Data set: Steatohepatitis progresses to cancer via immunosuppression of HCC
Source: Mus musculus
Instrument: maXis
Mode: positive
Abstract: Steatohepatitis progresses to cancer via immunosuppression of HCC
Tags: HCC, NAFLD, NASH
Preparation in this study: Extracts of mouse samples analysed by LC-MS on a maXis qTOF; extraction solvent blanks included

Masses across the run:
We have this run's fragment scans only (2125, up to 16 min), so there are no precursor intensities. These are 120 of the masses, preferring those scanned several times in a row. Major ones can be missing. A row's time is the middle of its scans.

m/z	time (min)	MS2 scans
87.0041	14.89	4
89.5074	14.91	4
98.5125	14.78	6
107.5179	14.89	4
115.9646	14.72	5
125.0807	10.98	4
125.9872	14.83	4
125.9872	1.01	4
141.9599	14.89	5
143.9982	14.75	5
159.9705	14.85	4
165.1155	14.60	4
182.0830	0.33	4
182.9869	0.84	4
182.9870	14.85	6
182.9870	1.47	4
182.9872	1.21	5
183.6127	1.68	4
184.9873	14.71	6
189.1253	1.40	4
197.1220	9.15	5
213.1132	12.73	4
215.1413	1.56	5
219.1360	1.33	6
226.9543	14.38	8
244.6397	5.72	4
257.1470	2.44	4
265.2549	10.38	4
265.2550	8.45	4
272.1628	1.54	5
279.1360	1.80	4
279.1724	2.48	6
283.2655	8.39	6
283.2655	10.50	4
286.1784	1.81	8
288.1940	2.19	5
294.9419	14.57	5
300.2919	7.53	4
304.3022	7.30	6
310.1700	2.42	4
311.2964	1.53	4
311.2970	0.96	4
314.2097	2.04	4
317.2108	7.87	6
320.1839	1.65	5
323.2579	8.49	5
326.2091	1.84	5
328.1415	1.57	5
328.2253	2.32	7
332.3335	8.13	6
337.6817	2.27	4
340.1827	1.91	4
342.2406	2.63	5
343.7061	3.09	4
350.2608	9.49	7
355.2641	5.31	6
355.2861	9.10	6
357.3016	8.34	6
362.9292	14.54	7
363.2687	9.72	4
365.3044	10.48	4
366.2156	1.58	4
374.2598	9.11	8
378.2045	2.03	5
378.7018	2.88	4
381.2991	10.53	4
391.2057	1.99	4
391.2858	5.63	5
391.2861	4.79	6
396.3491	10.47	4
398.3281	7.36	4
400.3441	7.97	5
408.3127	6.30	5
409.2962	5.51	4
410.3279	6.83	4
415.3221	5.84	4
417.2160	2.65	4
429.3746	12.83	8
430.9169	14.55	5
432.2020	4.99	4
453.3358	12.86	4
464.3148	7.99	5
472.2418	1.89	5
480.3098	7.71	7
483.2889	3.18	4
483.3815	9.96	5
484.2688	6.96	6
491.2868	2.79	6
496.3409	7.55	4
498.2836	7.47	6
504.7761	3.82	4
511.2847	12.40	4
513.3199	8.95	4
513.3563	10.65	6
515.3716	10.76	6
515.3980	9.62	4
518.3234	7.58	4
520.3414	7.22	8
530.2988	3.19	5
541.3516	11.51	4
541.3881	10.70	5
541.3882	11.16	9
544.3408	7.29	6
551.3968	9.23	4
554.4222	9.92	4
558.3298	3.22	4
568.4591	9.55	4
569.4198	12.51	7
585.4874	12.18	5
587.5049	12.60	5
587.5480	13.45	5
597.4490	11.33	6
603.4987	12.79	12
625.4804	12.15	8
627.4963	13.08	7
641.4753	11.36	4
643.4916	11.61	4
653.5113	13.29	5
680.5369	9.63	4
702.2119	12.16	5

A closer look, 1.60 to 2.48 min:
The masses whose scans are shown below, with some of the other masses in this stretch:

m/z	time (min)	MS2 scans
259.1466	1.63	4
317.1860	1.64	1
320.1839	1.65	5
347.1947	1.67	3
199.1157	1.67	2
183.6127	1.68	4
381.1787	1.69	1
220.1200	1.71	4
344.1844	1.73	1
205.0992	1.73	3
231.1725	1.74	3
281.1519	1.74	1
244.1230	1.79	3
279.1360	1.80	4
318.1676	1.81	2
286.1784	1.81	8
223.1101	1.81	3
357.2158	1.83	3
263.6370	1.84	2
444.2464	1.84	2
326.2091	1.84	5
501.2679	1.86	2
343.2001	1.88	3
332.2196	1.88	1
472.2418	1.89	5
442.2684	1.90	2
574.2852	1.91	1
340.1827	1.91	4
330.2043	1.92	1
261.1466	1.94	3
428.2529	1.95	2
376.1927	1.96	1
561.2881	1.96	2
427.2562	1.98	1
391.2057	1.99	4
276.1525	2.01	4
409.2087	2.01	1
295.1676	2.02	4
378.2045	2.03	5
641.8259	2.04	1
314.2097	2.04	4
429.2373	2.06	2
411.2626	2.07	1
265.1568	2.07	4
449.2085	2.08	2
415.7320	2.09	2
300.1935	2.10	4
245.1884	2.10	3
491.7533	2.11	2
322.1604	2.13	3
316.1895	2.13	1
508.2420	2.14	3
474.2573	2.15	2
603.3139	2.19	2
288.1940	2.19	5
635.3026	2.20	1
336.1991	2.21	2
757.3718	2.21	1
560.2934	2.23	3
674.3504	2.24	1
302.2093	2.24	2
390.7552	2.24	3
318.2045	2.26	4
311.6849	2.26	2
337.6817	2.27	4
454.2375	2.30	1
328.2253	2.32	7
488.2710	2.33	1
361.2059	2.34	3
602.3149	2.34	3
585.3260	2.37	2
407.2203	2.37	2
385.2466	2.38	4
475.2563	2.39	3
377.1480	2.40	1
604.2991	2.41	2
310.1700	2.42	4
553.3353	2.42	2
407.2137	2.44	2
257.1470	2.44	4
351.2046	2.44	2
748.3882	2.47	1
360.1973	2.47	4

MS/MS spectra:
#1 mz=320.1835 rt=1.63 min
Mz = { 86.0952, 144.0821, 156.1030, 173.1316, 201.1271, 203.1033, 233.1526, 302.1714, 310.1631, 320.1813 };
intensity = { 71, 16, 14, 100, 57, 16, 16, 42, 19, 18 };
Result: Likely formula C13H25N3O6 ([M+H]+, ion C13H26N3O6+). This scan alone may not settle the call.
Annotated peaks: 86.0952 C5H12N+; 144.0821 C10H10N+; 156.1030 C8H14NO2+; 203.1033 C8H15N2O4+; 233.1526 C10H21N2O4+ (loss of C3H5NO2); 302.1714 C13H24N3O5+ (loss of H2O); 320.1813 C13H26N3O6+ (precursor)

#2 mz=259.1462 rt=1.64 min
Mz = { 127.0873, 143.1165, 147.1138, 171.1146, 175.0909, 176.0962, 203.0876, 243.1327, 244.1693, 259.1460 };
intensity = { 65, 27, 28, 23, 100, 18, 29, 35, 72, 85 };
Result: Tentative composition C13H20N2NaO2+. Another ion of the same compound would help confirm this. Much of the strong signal is not assigned to this ion.

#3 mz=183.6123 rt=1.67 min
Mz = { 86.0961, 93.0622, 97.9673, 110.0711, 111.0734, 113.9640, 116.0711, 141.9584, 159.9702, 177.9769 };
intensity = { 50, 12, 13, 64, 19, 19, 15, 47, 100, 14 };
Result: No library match. No confident formula.

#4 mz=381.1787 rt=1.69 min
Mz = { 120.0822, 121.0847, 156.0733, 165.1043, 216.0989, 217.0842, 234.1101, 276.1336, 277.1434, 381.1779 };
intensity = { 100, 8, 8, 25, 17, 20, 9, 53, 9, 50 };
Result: [M+H]+ of C17H24N4O6; a weak lead is Phe-Ser-Gln, NC(=O)CCC(NC(=O)C(CO)NC(=O)C(N)Cc1ccccc1)C(=O)O or something close to it. Likely class: Polypeptides. This scan alone may not settle the call.
Annotated peaks: 120.0822 C8H10N+; 165.1043 C9H13N2O+; 216.0989 C8H14N3O4+; 217.0842 C8H13N2O5+; 234.1101 C8H16N3O5+; 381.1779 C17H25N4O6+ (precursor)

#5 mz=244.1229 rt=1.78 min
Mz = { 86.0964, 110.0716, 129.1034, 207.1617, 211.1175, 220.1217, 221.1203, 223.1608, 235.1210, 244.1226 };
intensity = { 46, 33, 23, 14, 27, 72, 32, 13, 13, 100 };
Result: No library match. No confident formula. By mass alone: 86.0964 C5H12N+. Possible markers: 86.0964 (leucine or isoleucine immonium).

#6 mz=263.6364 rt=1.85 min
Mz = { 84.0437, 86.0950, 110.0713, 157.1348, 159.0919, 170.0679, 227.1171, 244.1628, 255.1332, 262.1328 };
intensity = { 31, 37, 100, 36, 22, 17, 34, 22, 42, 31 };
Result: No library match. No confident formula.

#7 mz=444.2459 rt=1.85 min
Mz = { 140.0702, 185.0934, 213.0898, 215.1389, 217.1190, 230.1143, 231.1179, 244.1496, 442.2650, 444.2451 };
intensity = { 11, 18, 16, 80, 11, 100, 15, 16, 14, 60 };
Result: Tentative composition C19H34N5O7+. This scan alone may not settle the call.
Annotated peaks: 185.0934 C8H13N2O3+; 213.0898 C9H13N2O4+; 217.1190 C9H17N2O4+; 230.1143 C9H16N3O4+; 444.2451 C19H34N5O7+ (precursor)

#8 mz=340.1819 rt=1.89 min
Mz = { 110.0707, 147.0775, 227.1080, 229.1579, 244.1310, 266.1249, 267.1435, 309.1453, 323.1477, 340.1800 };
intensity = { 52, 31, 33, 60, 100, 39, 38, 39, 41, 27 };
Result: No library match. No confident formula.

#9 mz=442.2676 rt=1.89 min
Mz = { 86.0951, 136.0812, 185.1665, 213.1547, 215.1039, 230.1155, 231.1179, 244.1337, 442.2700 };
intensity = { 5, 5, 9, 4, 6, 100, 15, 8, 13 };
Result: Likely formula C20H35N5O6 ([M+H]+, ion C20H36N5O6+).
Structure candidates for C20H35N5O6 [M+H]+, most likely first: CCC(C)C(N)C(=O)NC(C(=O)N1CCCC1C(=O)NC(CC(N)=O)C(=O)O)C(C)C (in silico) 0.08; CC(C)CC(N)C(=O)NC(C(=O)N1CCCC1C(=O)NC(CC(N)=O)C(=O)O)C(C)C (in silico) 0.04; other 0.88
Annotated peaks: 86.0951 C5H12N+; 185.1665 C10H21N2O+; 215.1039 C9H15N2O4+; 230.1155 C9H16N3O4+; 244.1337 C10H18N3O4+; 442.2700 C20H36N5O6+ (precursor)

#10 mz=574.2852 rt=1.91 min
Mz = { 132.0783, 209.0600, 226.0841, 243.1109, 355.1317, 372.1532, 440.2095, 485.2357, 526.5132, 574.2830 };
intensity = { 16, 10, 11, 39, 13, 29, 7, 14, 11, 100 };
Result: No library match. No confident formula.

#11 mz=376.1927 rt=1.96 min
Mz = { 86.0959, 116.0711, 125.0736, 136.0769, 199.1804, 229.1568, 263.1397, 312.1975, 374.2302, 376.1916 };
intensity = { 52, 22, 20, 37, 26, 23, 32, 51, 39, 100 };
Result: Tentative composition C19H26N3O5+. This scan alone may not settle the call.
Structure candidates for C19H25N3O5 [M+H]+, most likely first: Pro-Tyr-Pro, O=C(NC(Cc1ccc(O)cc1)C(=O)N1CCCC1C(=O)O)C1CCCN1 0.11; other 0.89
Annotated peaks: 86.0959 C5H12N+; 116.0711 C5H10NO2+; 125.0736 C6H9N2O+; 136.0769 C8H10NO+; 229.1568 C11H21N2O3+; 263.1397 C14H19N2O3+; 376.1916 C19H26N3O5+ (precursor)

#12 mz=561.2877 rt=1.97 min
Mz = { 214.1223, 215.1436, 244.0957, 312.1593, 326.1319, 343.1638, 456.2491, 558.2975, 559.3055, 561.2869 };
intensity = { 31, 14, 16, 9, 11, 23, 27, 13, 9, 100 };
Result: Likely formula C23H40N6O10 ([M+H]+, ion C23H41N6O10+). Likely class: Carboxylic acids and derivatives. This scan alone may not settle the call.
Structure candidates for C23H40N6O10 [M+H]+, most likely first: CCC(C)C(NC(=O)C(CCC(=O)O)NC(=O)C(CC(N)=O)NC(=O)C(N)C(C)C)C(=O)NC(CO)C(=O)O (in silico) 0.14; other 0.86
Annotated peaks: 215.1436 C15H19O+; 312.1593 C14H22N3O5+; 326.1319 C9H20N5O8+; 456.2491 C20H34N5O7+; 561.2869 C23H41N6O10+ (precursor)

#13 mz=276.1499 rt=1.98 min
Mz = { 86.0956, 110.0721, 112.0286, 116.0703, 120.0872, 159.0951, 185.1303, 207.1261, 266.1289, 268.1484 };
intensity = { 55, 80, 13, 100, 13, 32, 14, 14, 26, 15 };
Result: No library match. No confident formula. By mass alone: 116.0703 C5H10NO2+, 86.0956 C5H12N+. Possible markers: 86.0956 (leucine or isoleucine immonium).

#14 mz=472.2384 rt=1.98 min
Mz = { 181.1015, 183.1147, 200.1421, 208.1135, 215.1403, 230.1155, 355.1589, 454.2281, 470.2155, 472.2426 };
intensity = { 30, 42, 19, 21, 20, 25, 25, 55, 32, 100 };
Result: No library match. Formula candidates: C24H35NNaO7+ 0.18. Precursor loses H2O to 454.2281.

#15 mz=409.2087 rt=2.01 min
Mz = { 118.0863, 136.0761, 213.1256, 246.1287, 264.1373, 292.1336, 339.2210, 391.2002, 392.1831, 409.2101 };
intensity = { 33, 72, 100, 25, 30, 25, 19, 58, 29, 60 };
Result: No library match. Formula candidates: C19H29N4O6+ 0.54; C17H30N4NaO6+ 0.16. The first would be C19H28N4O6 as [M+H]+. Under C19H29N4O6+: peaks explained: 392.1831 C19H26N3O6+, 391.2002 C19H27N4O5+, 246.1287 C18H16N+, 213.1256 C10H17N2O3+, 136.0761 C8H10NO+, 118.0863 C5H12NO2+. Precursor loses NH3 to 392.1831, H2O to 391.2002.

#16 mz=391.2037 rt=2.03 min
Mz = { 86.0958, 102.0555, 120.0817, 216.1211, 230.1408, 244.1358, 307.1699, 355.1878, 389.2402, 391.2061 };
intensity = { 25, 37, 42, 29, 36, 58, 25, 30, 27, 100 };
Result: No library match. No confident formula. By mass alone: 102.0555 C4H8NO2+, 86.0958 C5H12N+. Possible markers: 86.0958 (leucine or isoleucine immonium).

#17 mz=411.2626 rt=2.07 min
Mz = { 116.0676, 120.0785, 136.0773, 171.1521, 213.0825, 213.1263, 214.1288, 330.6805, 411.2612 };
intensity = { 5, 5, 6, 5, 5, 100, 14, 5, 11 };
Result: [M+H]+ of C20H34N4O5; probably CC(C)C(N)C(=O)NC(C(=O)N1CCCC1C(=O)N1CCCC1C(=O)O)C(C)C or a near isomer. Likely class: Polypeptides.
Annotated peaks: 120.0785 C3H10N3O2+; 136.0773 C8H10NO+; 171.1521 C9H19N2O+; 411.2612 C20H35N4O5+ (precursor)

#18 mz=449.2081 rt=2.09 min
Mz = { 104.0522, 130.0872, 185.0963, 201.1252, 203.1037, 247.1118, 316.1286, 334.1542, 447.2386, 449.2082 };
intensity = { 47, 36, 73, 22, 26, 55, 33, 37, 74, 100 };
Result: The ion is C18H33N4O7S+. Likely class: Carboxylic acids and derivatives. This scan alone may not settle the call.
Annotated peaks: 104.0522 C4H10NS+; 130.0872 C6H12NO2+; 185.0963 C13H13O+; 201.1252 C9H17N2O3+; 203.1037 C8H15N2O4+; 247.1118 C10H19N2O3S+; 449.2082 C18H33N4O7S+ (precursor)

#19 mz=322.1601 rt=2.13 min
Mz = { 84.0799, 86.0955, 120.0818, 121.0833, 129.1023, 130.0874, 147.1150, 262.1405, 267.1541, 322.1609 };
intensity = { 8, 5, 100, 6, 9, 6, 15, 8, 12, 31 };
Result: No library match. Formula candidates: C16H24N3O2S+ 0.27. By mass alone: 86.0955 C5H12N+, 84.0799 C5H10N+.

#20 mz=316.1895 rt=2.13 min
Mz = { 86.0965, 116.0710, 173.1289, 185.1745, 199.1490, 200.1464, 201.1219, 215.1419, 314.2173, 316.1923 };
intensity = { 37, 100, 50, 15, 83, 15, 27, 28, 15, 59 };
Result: Tentative composition C14H26N3O5+. This scan alone may not settle the call.

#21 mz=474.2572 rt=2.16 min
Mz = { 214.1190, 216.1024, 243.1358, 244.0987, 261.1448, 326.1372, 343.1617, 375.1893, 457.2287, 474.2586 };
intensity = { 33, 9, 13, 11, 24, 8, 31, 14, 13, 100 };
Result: Tentative composition C20H36N5O8+.
Structure candidates for C20H35N5O8 [M+H]+, most likely first: Gln-Asp-Val-Leu, CC(C)CC(NC(=O)C(NC(=O)C(CC(=O)O)NC(=O)C(N)CCC(N)=O)C(C)C)C(=O)O 0.06; CCC(C)C(NC(=O)C(CCC(=O)O)NC(=O)C(CC(N)=O)NC(=O)C(N)C(C)C)C(=O)O (in silico) 0.05; other 0.89
Annotated peaks: 214.1190 C9H16N3O3+; 216.1024 C13H14NO2+; 243.1358 C11H19N2O4+; 244.0987 C14H14NO3+; 261.1448 C11H21N2O5+; 343.1617 C14H23N4O6+; 375.1893 C15H27N4O7+ (loss of C5H9NO); 457.2287 C20H33N4O8+ (loss of NH3); 474.2586 C20H36N5O8+ (precursor)

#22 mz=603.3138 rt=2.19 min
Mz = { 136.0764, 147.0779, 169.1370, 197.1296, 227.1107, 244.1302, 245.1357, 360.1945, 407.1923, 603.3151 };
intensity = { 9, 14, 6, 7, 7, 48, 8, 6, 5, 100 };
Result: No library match. Formula candidates: C28H47N2O12+ 0.51. The first would be C28H46N2O12 as [M+H]+. Under C28H47N2O12+: assigned product ions: 227.1107 C15H15O2+, 197.1296 C10H17N2O2+, 147.0779 C5H11N2O3+, 136.0764 C8H10NO+.

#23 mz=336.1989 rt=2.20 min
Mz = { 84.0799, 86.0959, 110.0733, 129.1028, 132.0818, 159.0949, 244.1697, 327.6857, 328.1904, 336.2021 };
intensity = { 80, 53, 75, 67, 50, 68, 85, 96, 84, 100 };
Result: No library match. No confident formula. By mass alone: 86.0959 C5H12N+, 84.0799 C5H10N+. Possible markers: 86.0959 (leucine or isoleucine immonium), 84.0799 (lysine or pipecolate immonium).

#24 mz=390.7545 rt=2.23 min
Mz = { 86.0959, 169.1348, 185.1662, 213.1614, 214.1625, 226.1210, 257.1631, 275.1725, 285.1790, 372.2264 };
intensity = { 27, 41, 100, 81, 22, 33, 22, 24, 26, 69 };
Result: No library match. No confident formula. By mass alone: 86.0959 C5H12N+. Possible markers: 86.0959 (leucine or isoleucine immonium).

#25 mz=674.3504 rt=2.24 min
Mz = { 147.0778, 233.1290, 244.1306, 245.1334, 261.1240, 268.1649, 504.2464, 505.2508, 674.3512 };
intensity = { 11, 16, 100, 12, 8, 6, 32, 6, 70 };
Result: [M+H]+ of C32H47N7O9; a weak lead is CC(N)C(=O)NC(C(=O)N1CCCC1C(=O)NC(Cc1ccc(O)cc1)C(=O)N1CCCC1C(=O)NC(CCC(N)=O)C(=O)O)C(C)C or something close to it.
Annotated peaks: 147.0778 C5H11N2O3+; 233.1290 C13H17N2O2+; 674.3512 C32H48N7O9+ (precursor)

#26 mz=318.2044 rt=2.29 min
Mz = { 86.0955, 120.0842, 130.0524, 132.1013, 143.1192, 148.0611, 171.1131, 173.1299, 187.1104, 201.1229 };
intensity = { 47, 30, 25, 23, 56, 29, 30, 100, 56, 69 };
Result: Likely formula C14H27N3O5 ([M+H]+, ion C14H28N3O5+). This scan alone may not settle the call.
Structure candidates for C14H27N3O5 [M+H]+, most likely first: Ser-Ile-Val, CCC(C)C(NC(=O)C(N)CO)C(=O)NC(C(=O)O)C(C)C 0.15; Ser-Leu-Val, CC(C)CC(NC(=O)C(N)CO)C(=O)NC(C(=O)O)C(C)C 0.08; Leu-Ser-Val, CC(C)CC(N)C(=O)NC(CO)C(=O)NC(C(=O)O)C(C)C 0.05; Ile-Ser-Val, CCC(C)C(N)C(=O)NC(CO)C(=O)NC(C(=O)O)C(C)C 0.04; other 0.68
Annotated peaks: 86.0955 C5H12N+; 130.0524 C5H8NO3+; 132.1013 C6H14NO2+; 143.1192 C7H15N2O+; 148.0611 C5H10NO4+; 171.1131 C8H15N2O2+; 173.1299 C8H17N2O2+; 187.1104 C8H15N2O3+; 201.1229 C9H17N2O3+

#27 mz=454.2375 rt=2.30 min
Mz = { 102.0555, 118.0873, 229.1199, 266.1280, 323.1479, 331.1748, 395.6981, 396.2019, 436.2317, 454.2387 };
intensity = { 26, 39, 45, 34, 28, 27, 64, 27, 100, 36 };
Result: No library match. No confident formula. By mass alone: 118.0873 C5H12NO2+, 102.0555 C4H8NO2+.

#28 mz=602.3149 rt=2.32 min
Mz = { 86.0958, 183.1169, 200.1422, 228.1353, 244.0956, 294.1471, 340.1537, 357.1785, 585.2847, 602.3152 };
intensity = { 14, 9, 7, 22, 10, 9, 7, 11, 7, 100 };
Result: Likely formula C25H43N7O10 ([M+H]+, ion C25H44N7O10+). This scan alone may not settle the call.
Annotated peaks: 86.0958 C5H12N+; 183.1169 C14H15+; 228.1353 C10H18N3O3+; 340.1537 C15H22N3O6+; 585.2847 C25H41N6O10+ (loss of NH3); 602.3152 C25H44N7O10+ (precursor)

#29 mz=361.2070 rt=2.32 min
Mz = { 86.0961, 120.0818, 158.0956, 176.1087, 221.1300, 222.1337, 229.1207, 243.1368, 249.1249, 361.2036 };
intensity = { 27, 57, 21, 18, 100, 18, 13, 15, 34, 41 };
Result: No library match. No confident formula. By mass alone: 86.0961 C5H12N+. Possible markers: 86.0961 (leucine or isoleucine immonium).

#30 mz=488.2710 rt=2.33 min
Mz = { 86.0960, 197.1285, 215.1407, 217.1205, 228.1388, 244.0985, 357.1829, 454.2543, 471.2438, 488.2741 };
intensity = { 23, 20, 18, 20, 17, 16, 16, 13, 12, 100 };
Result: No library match. No confident formula. Precursor loses NH3 to 471.2438. By mass alone: 86.0960 C5H12N+. Possible markers: 86.0960 (leucine or isoleucine immonium).

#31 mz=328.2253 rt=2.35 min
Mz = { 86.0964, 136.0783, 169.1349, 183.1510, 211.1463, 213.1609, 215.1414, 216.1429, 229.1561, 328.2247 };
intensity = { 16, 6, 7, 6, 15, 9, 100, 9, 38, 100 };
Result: [M+H]+ of C16H29N3O4; a weak lead is Ile-Pro-Val, CCC(C)C(N)C(=O)N1CCCC1C(=O)NC(C(=O)O)C(C)C or something close to it.
Structure candidates for C16H29N3O4 [M+H]+, most likely first: Ile-Pro-Val, CCC(C)C(N)C(=O)N1CCCC1C(=O)NC(C(=O)O)C(C)C 0.14; Leu-Pro-Val, CC(C)CC(N)C(=O)N1CCCC1C(=O)NC(C(=O)O)C(C)C 0.06; Leu-Val-Pro, CC(C)CC(N)C(=O)NC(C(=O)N1CCCC1C(=O)O)C(C)C 0.03; other 0.77
Annotated peaks: 86.0964 C5H12N+; 136.0783 C8H10NO+; 169.1349 C9H17N2O+; 183.1510 C10H19N2O+; 211.1463 C11H19N2O2+; 213.1609 C11H21N2O2+; 215.1414 C10H19N2O3+; 229.1561 C11H21N2O3+ (loss of C5H9NO); 328.2247 C16H30N3O4+ (precursor)

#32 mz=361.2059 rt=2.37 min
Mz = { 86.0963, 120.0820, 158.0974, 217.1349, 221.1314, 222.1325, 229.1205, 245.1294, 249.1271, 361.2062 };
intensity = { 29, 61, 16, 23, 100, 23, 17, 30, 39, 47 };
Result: Tentative composition C15H29N4O6+. Another ion of the same compound would help confirm this.
Annotated peaks: 86.0963 C5H12N+; 120.0820 C8H10N+; 158.0974 C11H12N+; 217.1349 C13H17N2O+; 221.1314 C12H17N2O2+; 229.1205 C10H17N2O4+; 245.1294 C14H17N2O2+; 249.1271 C13H17N2O3+; 361.2062 C15H29N4O6+ (precursor)

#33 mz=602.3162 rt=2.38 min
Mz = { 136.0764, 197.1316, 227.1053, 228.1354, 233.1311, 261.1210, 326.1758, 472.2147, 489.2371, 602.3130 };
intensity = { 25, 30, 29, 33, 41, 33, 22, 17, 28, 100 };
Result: Likely formula C25H43N7O10 ([M+H]+, ion C25H44N7O10+). This scan alone may not settle the call.
Annotated peaks: 136.0764 C8H10NO+; 228.1354 C10H18N3O3+; 233.1311 C13H17N2O2+; 261.1210 C9H17N4O5+; 602.3130 C25H44N7O10+ (precursor)

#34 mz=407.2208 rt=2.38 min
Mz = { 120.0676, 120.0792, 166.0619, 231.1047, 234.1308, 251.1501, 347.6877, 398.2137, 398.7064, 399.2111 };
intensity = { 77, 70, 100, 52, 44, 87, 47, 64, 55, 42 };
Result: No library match. No confident formula.

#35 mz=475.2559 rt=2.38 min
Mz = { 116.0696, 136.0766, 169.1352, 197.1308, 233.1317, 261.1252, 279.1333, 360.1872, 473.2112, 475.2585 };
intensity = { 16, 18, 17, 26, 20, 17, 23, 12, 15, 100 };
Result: Likely formula C24H34N4O6 ([M+H]+, ion C24H35N4O6+). Likely class: Polypeptides. This scan alone may not settle the call.
Structure candidates for C24H34N4O6 [M+H]+, most likely first: CC(C)C(N)C(=O)N1CCCC1C(=O)NC(Cc1ccc(O)cc1)C(=O)N1CCCC1C(=O)O (in silico) 0.20; other 0.80
Annotated peaks: 136.0766 C8H10NO+; 169.1352 C9H17N2O+; 197.1308 C10H17N2O2+; 261.1252 C14H17N2O3+; 475.2585 C24H35N4O6+ (precursor)

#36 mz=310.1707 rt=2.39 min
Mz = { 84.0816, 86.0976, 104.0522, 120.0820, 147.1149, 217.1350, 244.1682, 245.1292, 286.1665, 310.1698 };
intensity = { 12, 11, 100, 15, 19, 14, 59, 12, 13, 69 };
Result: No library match. No confident formula. By mass alone: 86.0976 C5H12N+, 84.0816 C5H10N+.

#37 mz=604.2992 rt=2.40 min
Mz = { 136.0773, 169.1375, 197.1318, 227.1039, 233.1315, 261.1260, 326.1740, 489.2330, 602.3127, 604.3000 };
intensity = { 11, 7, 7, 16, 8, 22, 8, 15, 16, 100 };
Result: Likely formula C29H41N5O9 ([M+H]+, ion C29H42N5O9+).
Structure candidates for C29H41N5O9 [M+H]+, most likely first: beta-casochemotide-1, CC(C)C(NC(=O)C1CCCN1C(=O)C(N)Cc1ccc(O)cc1)C(=O)NC(CCC(=O)O)C(=O)N1CCCC1C(=O)O 0.38; other 0.62
Annotated peaks: 136.0773 C8H10NO+; 227.1039 C10H15N2O4+; 489.2330 C24H33N4O7+; 604.3000 C29H42N5O9+ (precursor)

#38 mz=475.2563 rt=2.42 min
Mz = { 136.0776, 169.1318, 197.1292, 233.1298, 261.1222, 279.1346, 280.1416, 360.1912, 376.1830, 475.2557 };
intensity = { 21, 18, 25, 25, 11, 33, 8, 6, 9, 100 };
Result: Likely formula C24H34N4O6 ([M+H]+, ion C24H35N4O6+). Likely class: Polypeptides. This scan alone may not settle the call.
Structure candidates for C24H34N4O6 [M+H]+, most likely first: CC(C)C(N)C(=O)N1CCCC1C(=O)NC(Cc1ccc(O)cc1)C(=O)N1CCCC1C(=O)O (in silico) 0.20; other 0.80
Annotated peaks: 136.0776 C8H10NO+; 197.1292 C10H17N2O2+; 233.1298 C13H17N2O2+; 360.1912 C19H26N3O4+; 475.2557 C24H35N4O6+ (precursor)

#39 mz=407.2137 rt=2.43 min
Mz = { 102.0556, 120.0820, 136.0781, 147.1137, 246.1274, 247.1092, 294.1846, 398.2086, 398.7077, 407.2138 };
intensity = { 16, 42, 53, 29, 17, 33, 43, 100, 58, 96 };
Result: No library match. No confident formula. By mass alone: 102.0556 C4H8NO2+.

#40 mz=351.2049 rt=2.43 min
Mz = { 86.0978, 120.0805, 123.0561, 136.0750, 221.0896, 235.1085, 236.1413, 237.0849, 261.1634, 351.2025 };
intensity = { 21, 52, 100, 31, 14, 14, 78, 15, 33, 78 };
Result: Likely formula C17H26N4O4 ([M+H]+, ion C17H27N4O4+). This scan alone may not settle the call.
Annotated peaks: 86.0978 C5H12N+; 120.0805 C8H10N+; 123.0561 C6H7N2O+; 235.1085 C12H15N2O3+; 236.1413 C12H18N3O2+; 261.1634 C15H21N2O2+ (loss of C2H6N2O2); 351.2025 C17H27N4O4+ (precursor)

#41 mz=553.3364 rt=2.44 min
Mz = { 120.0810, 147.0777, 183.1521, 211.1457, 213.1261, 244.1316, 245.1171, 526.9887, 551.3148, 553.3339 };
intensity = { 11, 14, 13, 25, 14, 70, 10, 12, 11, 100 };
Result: Likely formula C26H44N6O7 ([M+H]+, ion C26H45N6O7+). This scan alone may not settle the call.
Structure candidates for C26H44N6O7 [M+H]+, most likely first: CC(C)CC(N)C(=O)N1CCCC1C(=O)NC(C(=O)N1CCCC1C(=O)NC(CCC(N)=O)C(=O)O)C(C)C 0.38; CCC(C)C(N)C(=O)N1CCCC1C(=O)NC(C(=O)N1CCCC1C(=O)NC(CCC(N)=O)C(=O)O)C(C)C (in silico) 0.05; other 0.57
Annotated peaks: 120.0810 C8H10N+; 147.0777 C5H11N2O3+; 183.1521 C10H19N2O+; 211.1457 C11H19N2O2+; 213.1261 C10H17N2O3+; 244.1316 C10H18N3O4+; 553.3339 C26H45N6O7+ (precursor)

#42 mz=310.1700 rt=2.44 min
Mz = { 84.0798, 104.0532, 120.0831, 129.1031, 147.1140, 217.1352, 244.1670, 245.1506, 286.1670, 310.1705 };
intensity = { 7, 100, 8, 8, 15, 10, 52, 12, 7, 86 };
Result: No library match. No confident formula. By mass alone: 84.0798 C5H10N+.

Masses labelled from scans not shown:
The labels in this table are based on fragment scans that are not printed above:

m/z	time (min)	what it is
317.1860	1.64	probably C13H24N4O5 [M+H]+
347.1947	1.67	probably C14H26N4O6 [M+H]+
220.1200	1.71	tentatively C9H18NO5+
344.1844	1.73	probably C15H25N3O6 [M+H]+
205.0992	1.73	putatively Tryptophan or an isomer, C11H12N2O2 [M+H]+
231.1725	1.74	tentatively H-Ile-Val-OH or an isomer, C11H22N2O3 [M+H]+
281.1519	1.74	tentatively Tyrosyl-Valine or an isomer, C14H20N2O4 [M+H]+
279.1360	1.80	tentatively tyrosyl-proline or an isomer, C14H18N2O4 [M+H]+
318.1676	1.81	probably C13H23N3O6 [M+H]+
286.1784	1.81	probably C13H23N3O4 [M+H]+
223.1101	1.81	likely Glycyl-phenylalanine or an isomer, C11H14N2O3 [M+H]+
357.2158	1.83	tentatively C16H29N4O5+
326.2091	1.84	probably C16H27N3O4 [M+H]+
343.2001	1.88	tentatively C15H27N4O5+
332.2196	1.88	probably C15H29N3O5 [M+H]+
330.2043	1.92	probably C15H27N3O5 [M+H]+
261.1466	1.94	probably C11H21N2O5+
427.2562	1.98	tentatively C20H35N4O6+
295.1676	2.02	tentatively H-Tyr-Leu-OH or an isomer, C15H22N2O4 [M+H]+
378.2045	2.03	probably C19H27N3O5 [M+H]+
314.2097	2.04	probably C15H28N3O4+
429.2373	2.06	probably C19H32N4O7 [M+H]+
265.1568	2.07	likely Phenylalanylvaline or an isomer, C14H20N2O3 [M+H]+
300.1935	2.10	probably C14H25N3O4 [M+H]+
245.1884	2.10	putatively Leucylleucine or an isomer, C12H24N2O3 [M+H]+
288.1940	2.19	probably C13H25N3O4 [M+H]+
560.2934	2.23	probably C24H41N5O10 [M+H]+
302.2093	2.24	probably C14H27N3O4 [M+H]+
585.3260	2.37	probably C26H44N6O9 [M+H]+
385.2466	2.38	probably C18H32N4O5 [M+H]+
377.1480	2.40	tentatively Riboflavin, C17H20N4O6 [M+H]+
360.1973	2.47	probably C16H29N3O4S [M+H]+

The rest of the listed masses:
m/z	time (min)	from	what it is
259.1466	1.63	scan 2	tentatively C13H20N2NaO2+ (the spectrum may be mixed)
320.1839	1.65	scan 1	probably C13H25N3O6 [M+H]+
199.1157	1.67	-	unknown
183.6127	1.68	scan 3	unknown
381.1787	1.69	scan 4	tentatively Phe-Ser-Gln or an isomer, C17H24N4O6 [M+H]+
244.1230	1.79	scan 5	unknown
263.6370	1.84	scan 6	unknown
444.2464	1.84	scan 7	tentatively C19H34N5O7+
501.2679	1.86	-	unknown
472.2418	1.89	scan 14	unknown
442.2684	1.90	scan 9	probably C20H35N5O6 [M+H]+
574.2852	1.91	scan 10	unknown
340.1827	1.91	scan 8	unknown
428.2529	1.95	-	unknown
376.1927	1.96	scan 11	tentatively C19H26N3O5+
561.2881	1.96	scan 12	probably C23H40N6O10 [M+H]+
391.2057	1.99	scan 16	unknown
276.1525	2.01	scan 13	unknown
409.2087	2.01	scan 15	unknown
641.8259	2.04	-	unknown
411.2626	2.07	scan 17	likely CC(C)C(N)C(=O)NC(C(=O)N1CCCC1C(=O)N1CCCC1C(=O)O)C(C)C or an isomer, C20H34N4O5 [M+H]+
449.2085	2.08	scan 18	probably C18H33N4O7S+
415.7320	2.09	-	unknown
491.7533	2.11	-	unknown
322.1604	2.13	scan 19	unknown
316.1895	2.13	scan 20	tentatively C14H26N3O5+
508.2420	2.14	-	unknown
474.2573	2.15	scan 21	tentatively C20H36N5O8+
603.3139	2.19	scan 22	unknown
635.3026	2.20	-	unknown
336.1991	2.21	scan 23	unknown
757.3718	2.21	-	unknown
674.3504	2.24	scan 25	tentatively CC(N)C(=O)NC(C(=O)N1CCCC1C(=O)NC(Cc1ccc(O)cc1)C(=O)N1CCCC1C(=O)NC(CCC(N)=O)C(=O)O)C(C)C or an isomer, C32H47N7O9 [M+H]+
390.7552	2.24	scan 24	unknown
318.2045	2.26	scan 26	probably C14H27N3O5 [M+H]+
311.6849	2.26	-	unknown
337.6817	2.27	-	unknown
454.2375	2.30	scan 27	unknown
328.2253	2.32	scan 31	tentatively Ile-Pro-Val or an isomer, C16H29N3O4 [M+H]+
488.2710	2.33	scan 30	unknown
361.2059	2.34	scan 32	tentatively C15H29N4O6+
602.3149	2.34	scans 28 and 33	probably C25H43N7O10 [M+H]+
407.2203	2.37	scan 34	unknown
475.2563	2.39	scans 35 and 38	probably C24H34N4O6 [M+H]+
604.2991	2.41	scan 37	probably C29H41N5O9 [M+H]+
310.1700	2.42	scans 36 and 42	unknown
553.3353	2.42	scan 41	probably C26H44N6O7 [M+H]+
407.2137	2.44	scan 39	unknown
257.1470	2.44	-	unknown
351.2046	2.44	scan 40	probably C17H26N4O4 [M+H]+
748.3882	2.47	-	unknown